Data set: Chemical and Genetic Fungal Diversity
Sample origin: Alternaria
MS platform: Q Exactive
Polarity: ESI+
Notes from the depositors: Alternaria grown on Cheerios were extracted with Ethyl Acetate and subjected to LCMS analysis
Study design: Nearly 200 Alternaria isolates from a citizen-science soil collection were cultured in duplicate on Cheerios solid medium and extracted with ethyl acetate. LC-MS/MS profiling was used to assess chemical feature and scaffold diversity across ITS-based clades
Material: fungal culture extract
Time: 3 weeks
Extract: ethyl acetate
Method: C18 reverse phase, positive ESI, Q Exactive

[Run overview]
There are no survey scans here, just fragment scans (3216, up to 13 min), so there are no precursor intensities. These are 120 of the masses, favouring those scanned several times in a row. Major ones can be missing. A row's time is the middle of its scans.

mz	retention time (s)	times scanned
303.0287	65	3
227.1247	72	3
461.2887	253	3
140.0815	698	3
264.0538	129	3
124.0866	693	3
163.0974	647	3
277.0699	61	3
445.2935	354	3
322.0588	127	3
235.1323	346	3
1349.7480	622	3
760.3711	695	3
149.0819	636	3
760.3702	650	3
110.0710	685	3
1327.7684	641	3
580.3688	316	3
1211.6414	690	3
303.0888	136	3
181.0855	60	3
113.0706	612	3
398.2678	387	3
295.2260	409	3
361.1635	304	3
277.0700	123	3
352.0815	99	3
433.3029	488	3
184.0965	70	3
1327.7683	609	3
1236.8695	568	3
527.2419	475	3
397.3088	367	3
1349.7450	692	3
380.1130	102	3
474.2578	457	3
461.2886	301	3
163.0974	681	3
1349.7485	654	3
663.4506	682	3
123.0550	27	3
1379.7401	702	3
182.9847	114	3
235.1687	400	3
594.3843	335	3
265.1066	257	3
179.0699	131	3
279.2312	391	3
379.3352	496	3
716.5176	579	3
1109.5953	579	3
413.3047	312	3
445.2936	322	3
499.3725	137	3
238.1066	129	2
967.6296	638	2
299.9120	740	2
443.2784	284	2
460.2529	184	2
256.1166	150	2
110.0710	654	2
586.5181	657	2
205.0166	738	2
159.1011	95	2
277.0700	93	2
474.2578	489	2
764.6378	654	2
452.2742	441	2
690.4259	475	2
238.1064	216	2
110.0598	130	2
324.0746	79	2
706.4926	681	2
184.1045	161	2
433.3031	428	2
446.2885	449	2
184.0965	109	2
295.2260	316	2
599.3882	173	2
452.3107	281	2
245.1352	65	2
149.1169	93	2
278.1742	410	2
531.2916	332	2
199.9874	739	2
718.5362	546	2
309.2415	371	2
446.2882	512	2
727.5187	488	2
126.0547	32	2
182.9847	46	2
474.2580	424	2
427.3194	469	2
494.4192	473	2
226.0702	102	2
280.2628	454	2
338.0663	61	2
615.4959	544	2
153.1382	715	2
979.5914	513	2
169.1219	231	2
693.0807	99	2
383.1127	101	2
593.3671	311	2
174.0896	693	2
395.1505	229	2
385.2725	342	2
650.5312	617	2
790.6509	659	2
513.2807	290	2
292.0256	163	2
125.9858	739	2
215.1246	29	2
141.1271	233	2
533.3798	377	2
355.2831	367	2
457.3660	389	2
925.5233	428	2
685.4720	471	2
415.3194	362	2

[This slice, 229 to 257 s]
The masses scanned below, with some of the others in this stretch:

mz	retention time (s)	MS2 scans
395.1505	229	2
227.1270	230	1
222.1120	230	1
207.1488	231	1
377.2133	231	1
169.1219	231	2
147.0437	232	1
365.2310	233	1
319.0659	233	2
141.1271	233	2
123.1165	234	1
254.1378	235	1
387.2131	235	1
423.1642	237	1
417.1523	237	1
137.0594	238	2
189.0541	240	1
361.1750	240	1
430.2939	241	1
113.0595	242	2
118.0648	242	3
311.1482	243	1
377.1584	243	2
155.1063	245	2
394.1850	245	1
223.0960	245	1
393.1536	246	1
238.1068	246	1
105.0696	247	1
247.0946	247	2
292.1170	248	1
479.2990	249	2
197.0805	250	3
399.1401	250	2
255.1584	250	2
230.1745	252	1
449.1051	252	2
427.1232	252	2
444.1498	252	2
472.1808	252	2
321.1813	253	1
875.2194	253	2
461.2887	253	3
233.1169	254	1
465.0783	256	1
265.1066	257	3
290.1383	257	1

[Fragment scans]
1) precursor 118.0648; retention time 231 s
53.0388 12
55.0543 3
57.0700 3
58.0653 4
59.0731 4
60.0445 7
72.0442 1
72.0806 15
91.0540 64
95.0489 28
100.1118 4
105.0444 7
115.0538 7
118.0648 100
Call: The ion is C8H8N+. Estimated probability 1.00.
Peak assignments: 53.0388 C4H5+ (C4H3N lost); 91.0540 C7H7+ (HCN lost); 118.0648 precursor

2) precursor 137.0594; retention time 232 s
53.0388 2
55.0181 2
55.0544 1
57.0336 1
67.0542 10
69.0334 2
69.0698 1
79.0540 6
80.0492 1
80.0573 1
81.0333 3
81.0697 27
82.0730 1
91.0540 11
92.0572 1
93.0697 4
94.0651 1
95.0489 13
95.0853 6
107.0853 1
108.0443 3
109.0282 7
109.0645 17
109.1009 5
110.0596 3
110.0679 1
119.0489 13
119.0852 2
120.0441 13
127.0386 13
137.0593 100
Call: The ion is C8H9O2+. Estimated probability 1.00.
Peak assignments: 53.0388 C4H5+ (C4H4O2 lost); 55.0181 C3H3O+ (C5H6O lost); 67.0542 C5H7+ (C3H2O2 lost); 69.0334 C4H5O+ (C4H4O lost); 79.0540 C6H7+ (C2H2O2 lost); 81.0333 C5H5O+ (C3H4O lost); 81.0697 C6H9+ (C2O2 lost); 91.0540 C7H7+ (CH2O2 lost); 93.0697 C7H9+ (CO2 lost); 95.0489 C6H7O+ (C2H2O lost); 109.0282 C6H5O2+ (C2H4 lost); 109.0645 C7H9O+ (CO lost); 119.0489 C8H7O+ (H2O lost); 137.0593 precursor

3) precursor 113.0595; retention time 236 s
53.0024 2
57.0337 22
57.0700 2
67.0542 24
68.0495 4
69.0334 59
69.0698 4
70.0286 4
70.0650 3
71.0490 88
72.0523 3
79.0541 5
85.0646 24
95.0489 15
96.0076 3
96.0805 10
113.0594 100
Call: The ion is C6H9O2+. Estimated probability 1.00.
Peak assignments: 57.0337 C3H5O+ (C3H4O lost); 67.0542 C5H7+ (CH2O2 lost); 69.0334 C4H5O+ (C2H4O lost); 69.0698 C5H9+ (CO2 lost); 71.0490 C4H7O+ (C2H2O lost); 85.0646 C5H9O+ (CO lost); 95.0489 C6H7O+ (H2O lost); 113.0594 precursor

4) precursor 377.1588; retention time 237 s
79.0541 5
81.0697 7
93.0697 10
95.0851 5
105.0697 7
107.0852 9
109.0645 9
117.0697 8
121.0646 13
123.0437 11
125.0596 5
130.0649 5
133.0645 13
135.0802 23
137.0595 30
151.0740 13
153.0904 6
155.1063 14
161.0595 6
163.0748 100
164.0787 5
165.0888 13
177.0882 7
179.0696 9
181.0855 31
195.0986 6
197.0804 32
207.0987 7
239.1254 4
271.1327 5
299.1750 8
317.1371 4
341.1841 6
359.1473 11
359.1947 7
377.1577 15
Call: The ion is C20H25O7+. Estimated probability 0.99.
Peak assignments: 79.0541 C6H7+; 81.0697 C6H9+; 93.0697 C7H9+; 95.0851 C7H11+; 105.0697 C8H9+; 107.0852 C8H11+; 109.0645 C7H9O+; 117.0697 C9H9+; 121.0646 C8H9O+; 123.0437 C7H7O2+; 125.0596 C7H9O2+; 133.0645 C9H9O+; 135.0802 C9H11O+; 137.0595 C8H9O2+; 151.0740 C9H11O2+; 153.0904 C9H13O2+; 155.1063 C9H15O2+; 161.0595 C10H9O2+; 163.0748 C10H11O2+; 179.0696 C10H11O3+ (C10H14O4 lost); 181.0855 C10H13O3+ (C10H12O4 lost); 197.0804 C10H13O4+ (C10H12O3 lost); 271.1327 C17H19O3+ (C3H6O4 lost); 317.1371 C18H21O5+ (C2H4O2 lost); 359.1473 C20H23O6+ (H2O lost); 377.1577 precursor

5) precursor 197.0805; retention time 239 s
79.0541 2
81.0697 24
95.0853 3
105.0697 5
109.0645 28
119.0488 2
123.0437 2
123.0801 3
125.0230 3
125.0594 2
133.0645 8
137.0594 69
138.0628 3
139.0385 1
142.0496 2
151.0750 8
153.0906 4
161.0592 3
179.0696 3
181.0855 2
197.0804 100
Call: The ion is C10H13O4+. Estimated probability 1.00.
Peak assignments: 81.0697 C6H9+ (C4H4O4 lost); 95.0853 C7H11+ (C3H2O4 lost); 105.0697 C8H9+ (C2H4O4 lost); 109.0645 C7H9O+ (C3H4O3 lost); 123.0801 C8H11O+ (C2H2O3 lost); 133.0645 C9H9O+ (CH2O2 + H2O lost); 137.0594 C8H9O2+ (C2H4O2 lost); 151.0750 C9H11O2+ (CH2O2 lost); 153.0906 C9H13O2+ (CO2 lost); 179.0696 C10H11O3+ (H2O lost); 197.0804 precursor

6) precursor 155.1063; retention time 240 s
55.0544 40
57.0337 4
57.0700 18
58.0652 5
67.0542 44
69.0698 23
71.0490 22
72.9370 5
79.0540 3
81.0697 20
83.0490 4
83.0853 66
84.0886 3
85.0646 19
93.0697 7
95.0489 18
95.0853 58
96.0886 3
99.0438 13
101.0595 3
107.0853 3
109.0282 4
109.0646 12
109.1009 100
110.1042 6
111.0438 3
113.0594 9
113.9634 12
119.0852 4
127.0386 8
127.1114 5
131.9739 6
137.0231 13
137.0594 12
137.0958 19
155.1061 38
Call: C9H15O2+; most likely C9H14O2 as [M+H]+. No structure assigned. Estimated probability 0.80.
Peak assignments: 55.0544 C4H7+ (C5H8O2 lost); 57.0337 C3H5O+ (C6H10O lost); 57.0700 C4H9+ (C5H6O2 lost); 67.0542 C5H7+ (C4H8O2 lost); 69.0698 C5H9+ (C4H6O2 lost); 71.0490 C4H7O+ (C5H8O lost); 81.0697 C6H9+ (C3H6O2 lost); 83.0853 C6H11+ (C3H4O2 lost); 85.0646 C5H9O+ (C4H6O lost); 93.0697 C7H9+ (C2H6O2 lost); 95.0489 C6H7O+ (C3H8O lost); 95.0853 C7H11+ (C2H4O2 lost); 99.0438 C5H7O2+ (C4H8 lost); 109.0646 C7H9O+ (C2H6O lost); 109.1009 C8H13+ (CH2O2 lost); 113.0594 C6H9O2+ (C3H6 lost); 127.1114 C8H15O+ (CO lost); 137.0958 C9H13O+ (H2O lost); 155.1061 precursor
Structure candidates for C9H14O2 [M+H]+, most likely first: 5-pent-1-enyloxolan-2-one, CCCC=CC1CCC(=O)O1 15%; something else 85%

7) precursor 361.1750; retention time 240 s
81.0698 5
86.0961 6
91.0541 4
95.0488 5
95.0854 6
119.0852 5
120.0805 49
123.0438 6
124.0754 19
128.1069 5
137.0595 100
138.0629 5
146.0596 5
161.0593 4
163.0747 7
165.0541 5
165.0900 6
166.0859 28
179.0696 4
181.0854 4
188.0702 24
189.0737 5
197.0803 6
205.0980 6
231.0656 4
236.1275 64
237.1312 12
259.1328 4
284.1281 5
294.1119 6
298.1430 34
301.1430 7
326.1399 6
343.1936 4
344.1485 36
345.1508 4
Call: Best ion formula, uncertain: C19H25N2O5+. Estimated probability 0.78.
Peak assignments: 81.0698 C6H9+; 86.0961 C5H12N+; 91.0541 C7H7+; 95.0488 C6H7O+; 95.0854 C7H11+; 119.0852 C9H11+; 120.0805 C8H10N+; 123.0438 C7H7O2+; 124.0754 C7H10NO+; 128.1069 C7H14NO+; 137.0595 C8H9O2+; 146.0596 C9H8NO+; 161.0593 C10H9O2+; 163.0747 C10H11O2+ (C9H14N2O3 lost); 165.0541 C9H9O3+ (C10H16N2O2 lost); 165.0900 C10H13O2+ (C9H12N2O3 lost); 166.0859 C9H12NO2+ (C10H13NO3 lost); 179.0696 C10H11O3+ (C9H14N2O2 lost); 181.0854 C10H13O3+ (C9H12N2O2 lost); 188.0702 C11H10NO2+ (C8H15NO3 lost); 197.0803 C10H13O4+ (C9H12N2O lost); 236.1275 C13H18NO3+ (C6H7NO2 lost); 284.1281 C17H18NO3+ (C2H7NO2 lost); 294.1119 C18H16NO3+; 298.1430 C18H20NO3+ (CH5NO2 lost); 301.1430 C18H21O4+ (CH4N2O lost); 344.1485 C19H22NO5+ (NH3 lost)

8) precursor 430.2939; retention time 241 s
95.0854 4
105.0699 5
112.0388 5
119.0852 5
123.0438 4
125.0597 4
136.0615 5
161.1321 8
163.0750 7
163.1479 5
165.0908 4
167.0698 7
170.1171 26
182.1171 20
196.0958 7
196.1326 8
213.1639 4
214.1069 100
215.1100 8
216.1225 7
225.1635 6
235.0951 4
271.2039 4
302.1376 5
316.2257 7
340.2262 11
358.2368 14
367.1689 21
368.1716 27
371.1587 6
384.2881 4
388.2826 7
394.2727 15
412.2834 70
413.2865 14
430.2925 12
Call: Level 3: C26H39NO4 | [M+H]+ | c1(C(=O)C2C3C(C)CC(C)CC3C=CC2C2(C)OC2C)c(O)c(C(C)CC)n(C)c1O or isomer.
Peak assignments: 95.0854 C7H11+; 105.0699 C8H9+; 119.0852 C9H11+; 161.1321 C12H17+; 163.1479 C12H19+; 170.1171 C9H16NO2+; 182.1171 C10H16NO2+; 196.0958 C10H14NO3+; 196.1326 C11H18NO2+; 213.1639 C16H21+; 214.1069 C10H16NO4+; 225.1635 C17H21+; 316.2257 C20H30NO2+ (C6H10O2 lost); 340.2262 C22H30NO2+ (C4H10O2 lost); 358.2368 C22H32NO3+ (C4H8O lost); 384.2881 C25H38NO2+ (CH2O2 lost); 388.2826 C24H38NO3+ (C2H2O lost); 394.2727 C26H36NO2+ (2 H2O lost); 412.2834 C26H38NO3+ (H2O lost); 430.2925 precursor

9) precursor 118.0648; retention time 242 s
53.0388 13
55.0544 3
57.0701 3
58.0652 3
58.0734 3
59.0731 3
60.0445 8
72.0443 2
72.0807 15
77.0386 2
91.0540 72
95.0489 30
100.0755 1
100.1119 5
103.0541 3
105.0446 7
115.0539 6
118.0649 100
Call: The ion is C8H8N+. Estimated probability 1.00.
Peak assignments: 53.0388 C4H5+ (C4H3N lost); 91.0540 C7H7+ (HCN lost); 118.0649 precursor

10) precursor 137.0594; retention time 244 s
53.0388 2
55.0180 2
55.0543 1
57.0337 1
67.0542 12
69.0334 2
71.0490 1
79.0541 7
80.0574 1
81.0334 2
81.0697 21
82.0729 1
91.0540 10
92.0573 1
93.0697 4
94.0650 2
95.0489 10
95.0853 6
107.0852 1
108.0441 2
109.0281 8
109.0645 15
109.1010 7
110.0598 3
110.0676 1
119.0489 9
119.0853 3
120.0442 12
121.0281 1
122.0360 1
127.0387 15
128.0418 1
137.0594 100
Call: The ion is C8H9O2+. Estimated probability 1.00.
Peak assignments: 53.0388 C4H5+ (C4H4O2 lost); 55.0180 C3H3O+ (C5H6O lost); 57.0337 C3H5O+ (C5H4O lost); 67.0542 C5H7+ (C3H2O2 lost); 69.0334 C4H5O+ (C4H4O lost); 71.0490 C4H7O+ (C4H2O lost); 79.0541 C6H7+ (C2H2O2 lost); 81.0334 C5H5O+ (C3H4O lost); 81.0697 C6H9+ (C2O2 lost); 91.0540 C7H7+ (CH2O2 lost); 93.0697 C7H9+ (CO2 lost); 95.0489 C6H7O+ (C2H2O lost); 109.0281 C6H5O2+ (C2H4 lost); 109.0645 C7H9O+ (CO lost); 119.0489 C8H7O+ (H2O lost); 137.0594 precursor
Structure candidates for C8H10O3 [M+H-H2O]+, most likely first: Hydroxytyrosol, OCCc1ccc(O)c(O)c1 12%; something else 88%

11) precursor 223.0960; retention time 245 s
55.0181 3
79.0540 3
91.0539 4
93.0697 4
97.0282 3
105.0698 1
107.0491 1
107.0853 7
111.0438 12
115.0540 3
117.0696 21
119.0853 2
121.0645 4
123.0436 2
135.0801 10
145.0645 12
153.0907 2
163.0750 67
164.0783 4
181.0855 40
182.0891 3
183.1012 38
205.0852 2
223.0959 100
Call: The ion is C12H15O4+. Estimated probability 1.00.
Peak assignments: 55.0181 C3H3O+ (C9H12O3 lost); 79.0540 C6H7+ (C6H8O4 lost); 91.0539 C7H7+ (C5H8O4 lost); 93.0697 C7H9+ (C5H6O4 lost); 97.0282 C5H5O2+ (C7H10O2 lost); 107.0853 C8H11+ (C4H4O4 lost); 111.0438 C6H7O2+ (C6H8O2 lost); 115.0540 C9H7+ (C3H8O4 lost); 117.0696 C9H9+ (C3H6O4 lost); 121.0645 C8H9O+ (C4H6O3 lost); 135.0801 C9H11O+ (C3H4O3 lost); 145.0645 C10H9O+ (C2H6O3 lost); 163.0750 C10H11O2+ (C2H4O2 lost); 181.0855 C10H13O3+ (C2H2O lost); 223.0959 precursor

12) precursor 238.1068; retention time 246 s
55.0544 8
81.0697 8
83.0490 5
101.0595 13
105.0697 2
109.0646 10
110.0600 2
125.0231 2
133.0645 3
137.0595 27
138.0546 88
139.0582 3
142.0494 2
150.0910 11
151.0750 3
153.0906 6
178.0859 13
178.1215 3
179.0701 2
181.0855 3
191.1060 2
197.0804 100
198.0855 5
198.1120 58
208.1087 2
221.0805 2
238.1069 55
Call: The ion is C12H16NO4+. Estimated probability 0.98.
Peak assignments: 55.0544 C4H7+ (C8H9NO4 lost); 81.0697 C6H9+ (C6H7NO4 lost); 83.0490 C5H7O+ (C7H9NO3 lost); 101.0595 C5H9O2+ (C7H7NO2 lost); 109.0646 C7H9O+ (C5H7NO3 lost); 137.0595 C8H9O2+ (C4H7NO2 lost); 138.0546 C7H8NO2+ (C5H8O2 lost); 150.0910 C9H12NO+ (C3H4O3 lost); 153.0906 C9H13O2+ (C3H3NO2 lost); 178.0859 C10H12NO2+ (C2H4O2 lost); 197.0804 C10H13O4+ (C2H3N lost); 238.1069 precursor

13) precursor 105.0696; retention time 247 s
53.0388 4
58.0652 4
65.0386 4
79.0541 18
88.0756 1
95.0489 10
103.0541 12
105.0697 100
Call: The ion is C8H9+. Estimated probability 1.00.
Peak assignments: 53.0388 C4H5+ (C4H4 lost); 65.0386 C5H5+ (C3H4 lost); 79.0541 C6H7+ (C2H2 lost); 105.0697 precursor

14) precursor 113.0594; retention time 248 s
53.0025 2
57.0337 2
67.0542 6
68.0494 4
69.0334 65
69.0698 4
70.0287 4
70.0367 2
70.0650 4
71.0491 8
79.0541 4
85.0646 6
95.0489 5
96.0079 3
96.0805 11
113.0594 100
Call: The ion is C6H9O2+. Estimated probability 1.00.
Peak assignments: 67.0542 C5H7+ (CH2O2 lost); 69.0334 C4H5O+ (C2H4O lost); 69.0698 C5H9+ (CO2 lost); 71.0491 C4H7O+ (C2H2O lost); 85.0646 C5H9O+ (CO lost); 95.0489 C6H7O+ (H2O lost); 113.0594 precursor
Structure candidates for C6H10O3 [M+H-H2O]+, most likely first: (Hydroxyethyl)methacrylate, C=C(C)C(=O)OCCO 39%; something else 61%

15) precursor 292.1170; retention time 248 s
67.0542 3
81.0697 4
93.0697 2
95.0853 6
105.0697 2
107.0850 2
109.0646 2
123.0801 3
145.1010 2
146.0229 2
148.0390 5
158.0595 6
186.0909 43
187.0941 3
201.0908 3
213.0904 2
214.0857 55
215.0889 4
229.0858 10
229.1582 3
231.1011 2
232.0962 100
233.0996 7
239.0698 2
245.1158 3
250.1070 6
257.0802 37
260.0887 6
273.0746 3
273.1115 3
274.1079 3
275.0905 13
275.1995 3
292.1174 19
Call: The ion is C15H18NO5+. Estimated probability 1.00.
Peak assignments: 95.0853 C7H11+ (C8H7NO5 lost); 158.0595 C10H8NO+ (C5H10O4 lost); 186.0909 C12H12NO+ (C3H6O4 lost); 214.0857 C13H12NO2+ (C2H6O3 lost); 229.0858 C14H13O3+ (CH5NO2 lost); 232.0962 C13H14NO3+ (C2H4O2 lost); 250.1070 C13H16NO4+ (C2H2O lost); 257.0802 C15H13O4+ (H2O + NH3 lost); 275.0905 C15H15O5+ (NH3 lost); 292.1174 precursor

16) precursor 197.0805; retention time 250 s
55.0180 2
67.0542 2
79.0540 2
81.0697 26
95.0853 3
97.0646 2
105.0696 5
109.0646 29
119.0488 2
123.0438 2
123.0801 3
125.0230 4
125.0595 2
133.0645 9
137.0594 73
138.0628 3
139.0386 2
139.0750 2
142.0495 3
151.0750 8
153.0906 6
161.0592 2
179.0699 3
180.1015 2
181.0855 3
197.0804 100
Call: The ion is C10H13O4+. Estimated probability 1.00.
Peak assignments: 81.0697 C6H9+ (C4H4O4 lost); 95.0853 C7H11+ (C3H2O4 lost); 105.0696 C8H9+ (C2H4O4 lost); 109.0646 C7H9O+ (C3H4O3 lost); 123.0801 C8H11O+ (C2H2O3 lost); 125.0230 C6H5O3+ (C4H8O lost); 133.0645 C9H9O+ (CH2O2 + H2O lost); 137.0594 C8H9O2+ (C2H4O2 lost); 151.0750 C9H11O2+ (CH2O2 lost); 153.0906 C9H13O2+ (CO2 lost); 179.0699 C10H11O3+ (H2O lost); 197.0804 precursor

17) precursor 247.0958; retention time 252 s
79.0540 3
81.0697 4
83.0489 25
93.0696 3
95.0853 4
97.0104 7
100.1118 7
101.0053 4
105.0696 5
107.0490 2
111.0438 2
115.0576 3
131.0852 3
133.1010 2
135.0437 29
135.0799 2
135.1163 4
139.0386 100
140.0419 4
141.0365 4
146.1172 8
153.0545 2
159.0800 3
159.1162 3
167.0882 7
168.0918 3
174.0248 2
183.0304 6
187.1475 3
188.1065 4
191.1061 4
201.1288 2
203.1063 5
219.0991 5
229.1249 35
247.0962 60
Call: The ion is C14H15O4+. Estimated probability 1.00.
Peak assignments: 83.0489 C5H7O+ (C9H8O3 lost); 95.0853 C7H11+ (C7H4O4 lost); 105.0696 C8H9+ (C6H6O4 lost); 135.0437 C8H7O2+ (C6H8O2 lost); 139.0386 C7H7O3+ (C7H8O lost); 203.1063 C13H15O2+ (CO2 lost); 247.0962 precursor
Structure candidates, most likely first: COc1cc(-c2c(C)cccc2O)oc(=O)c1C as [M+H]+ (in silico) 7%; Infectopyrone, COc1cc(C(C)=CC(C)=CC(=O)O)oc(=O)c1C as [M+H-H2O]+ 6%; COc1cc(=O)oc(C=CC=CC=CC=O)c1C as [M+H]+ (in silico) 3%; something else 84%

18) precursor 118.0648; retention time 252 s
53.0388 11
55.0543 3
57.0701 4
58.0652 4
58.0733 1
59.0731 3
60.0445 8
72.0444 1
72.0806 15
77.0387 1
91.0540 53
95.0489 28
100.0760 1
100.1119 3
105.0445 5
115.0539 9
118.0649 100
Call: The ion is C8H8N+. Estimated probability 1.00.
Peak assignments: 53.0388 C4H5+ (C4H3N lost); 91.0540 C7H7+ (HCN lost); 118.0649 precursor

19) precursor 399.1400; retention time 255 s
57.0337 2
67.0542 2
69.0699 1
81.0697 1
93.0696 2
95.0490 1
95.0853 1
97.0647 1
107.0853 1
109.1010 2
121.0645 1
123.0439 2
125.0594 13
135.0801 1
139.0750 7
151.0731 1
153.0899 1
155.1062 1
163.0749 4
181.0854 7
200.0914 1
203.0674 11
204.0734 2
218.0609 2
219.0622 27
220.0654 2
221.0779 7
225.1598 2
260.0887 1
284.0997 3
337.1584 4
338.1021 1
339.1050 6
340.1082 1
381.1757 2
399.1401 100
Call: C20H24NaO7+; most likely C20H24O7 as [M+Na]+. No structure assigned. Estimated probability 0.70.
Peak assignments: 57.0337 C3H5O+; 67.0542 C5H7+; 81.0697 C6H9+; 93.0696 C7H9+; 95.0853 C7H11+; 97.0647 C6H9O+; 109.1010 C8H13+; 121.0645 C8H9O+; 123.0439 C7H7O2+; 125.0594 C7H9O2+; 135.0801 C9H11O+; 139.0750 C8H11O2+; 151.0731 C7H12NaO2+; 163.0749 C10H11O2+; 181.0854 C10H13O3+; 203.0674 C10H12NaO3+ (C10H12O4 lost); 219.0622 C10H12NaO4+ (C10H12O3 lost); 221.0779 C10H14NaO4+ (C10H10O3 lost); 399.1401 precursor

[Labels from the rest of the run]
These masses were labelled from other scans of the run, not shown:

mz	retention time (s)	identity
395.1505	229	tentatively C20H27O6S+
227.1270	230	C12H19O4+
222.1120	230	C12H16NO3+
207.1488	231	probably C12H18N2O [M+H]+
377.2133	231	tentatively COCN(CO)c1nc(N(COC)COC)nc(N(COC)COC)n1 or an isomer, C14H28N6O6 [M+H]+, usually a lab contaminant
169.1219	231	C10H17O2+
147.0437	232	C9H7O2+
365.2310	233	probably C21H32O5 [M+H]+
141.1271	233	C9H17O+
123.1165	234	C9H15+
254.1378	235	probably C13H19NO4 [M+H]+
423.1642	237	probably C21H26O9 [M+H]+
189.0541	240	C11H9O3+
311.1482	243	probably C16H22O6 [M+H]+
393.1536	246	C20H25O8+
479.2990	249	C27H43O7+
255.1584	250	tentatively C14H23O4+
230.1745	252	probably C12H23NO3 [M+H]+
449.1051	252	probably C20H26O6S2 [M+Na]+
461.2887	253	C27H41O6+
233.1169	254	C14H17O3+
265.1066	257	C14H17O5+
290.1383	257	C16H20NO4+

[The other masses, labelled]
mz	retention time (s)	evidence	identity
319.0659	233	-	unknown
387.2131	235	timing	probably [M+Na]+ of the molecule that gives 365.2310 (C21H32O5)
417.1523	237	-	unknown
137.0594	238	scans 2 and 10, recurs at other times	C8H9O2+ (perhaps background, or a peak's tail)
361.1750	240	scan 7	tentatively C19H25N2O5+
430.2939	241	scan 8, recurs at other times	tentatively CCC(C)c1c(O)c(C(=O)C2C3C(C)CC(C)CC3C=CC2C2(C)OC2C)c(O)n1C or an isomer, C26H39NO4 [M+H]+ (perhaps background, or a peak's tail)
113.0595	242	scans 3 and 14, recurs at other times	C6H9O2+ (perhaps background, or a peak's tail)
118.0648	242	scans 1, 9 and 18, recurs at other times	C8H8N+ (perhaps background, or a peak's tail)
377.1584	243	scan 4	C20H25O7+
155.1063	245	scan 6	probably C9H14O2 [M+H]+
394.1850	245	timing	probably [M+NH4]+ of the molecule that gives 399.1401 (C20H24O7)
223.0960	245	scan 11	C12H15O4+
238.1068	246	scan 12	C12H16NO4+
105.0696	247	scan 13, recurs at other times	C8H9+ (perhaps background, or a peak's tail)
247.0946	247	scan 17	C14H15O4+
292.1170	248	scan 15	C15H18NO5+
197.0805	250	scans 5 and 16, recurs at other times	C10H13O4+ (perhaps background, or a peak's tail)
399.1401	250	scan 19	probably C20H24O7 [M+Na]+
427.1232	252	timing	probably [M+H]+ of the molecule that gives 449.1051 (C20H26O6S2)
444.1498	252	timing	probably [M+NH4]+ of the molecule that gives 449.1051 (C20H26O6S2)
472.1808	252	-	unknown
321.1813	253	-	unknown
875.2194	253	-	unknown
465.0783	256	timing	probably [M+K]+ of the molecule that gives 449.1051 (C20H26O6S2)

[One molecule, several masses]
- At 233 s, 2 masses probably come from one molecule, C21H32O5: 365.2310 [M+H]+ and 387.2131 [M+Na]+.
- At 250 s, 2 masses probably come from one molecule, C20H24O7: 399.1401 [M+Na]+ and 394.1850 [M+NH4]+.
- At 252 s, 4 masses probably come from one molecule, C20H26O6S2: 449.1051 [M+Na]+, 427.1232 [M+H]+, 444.1498 [M+NH4]+ and 465.0783 [M+K]+.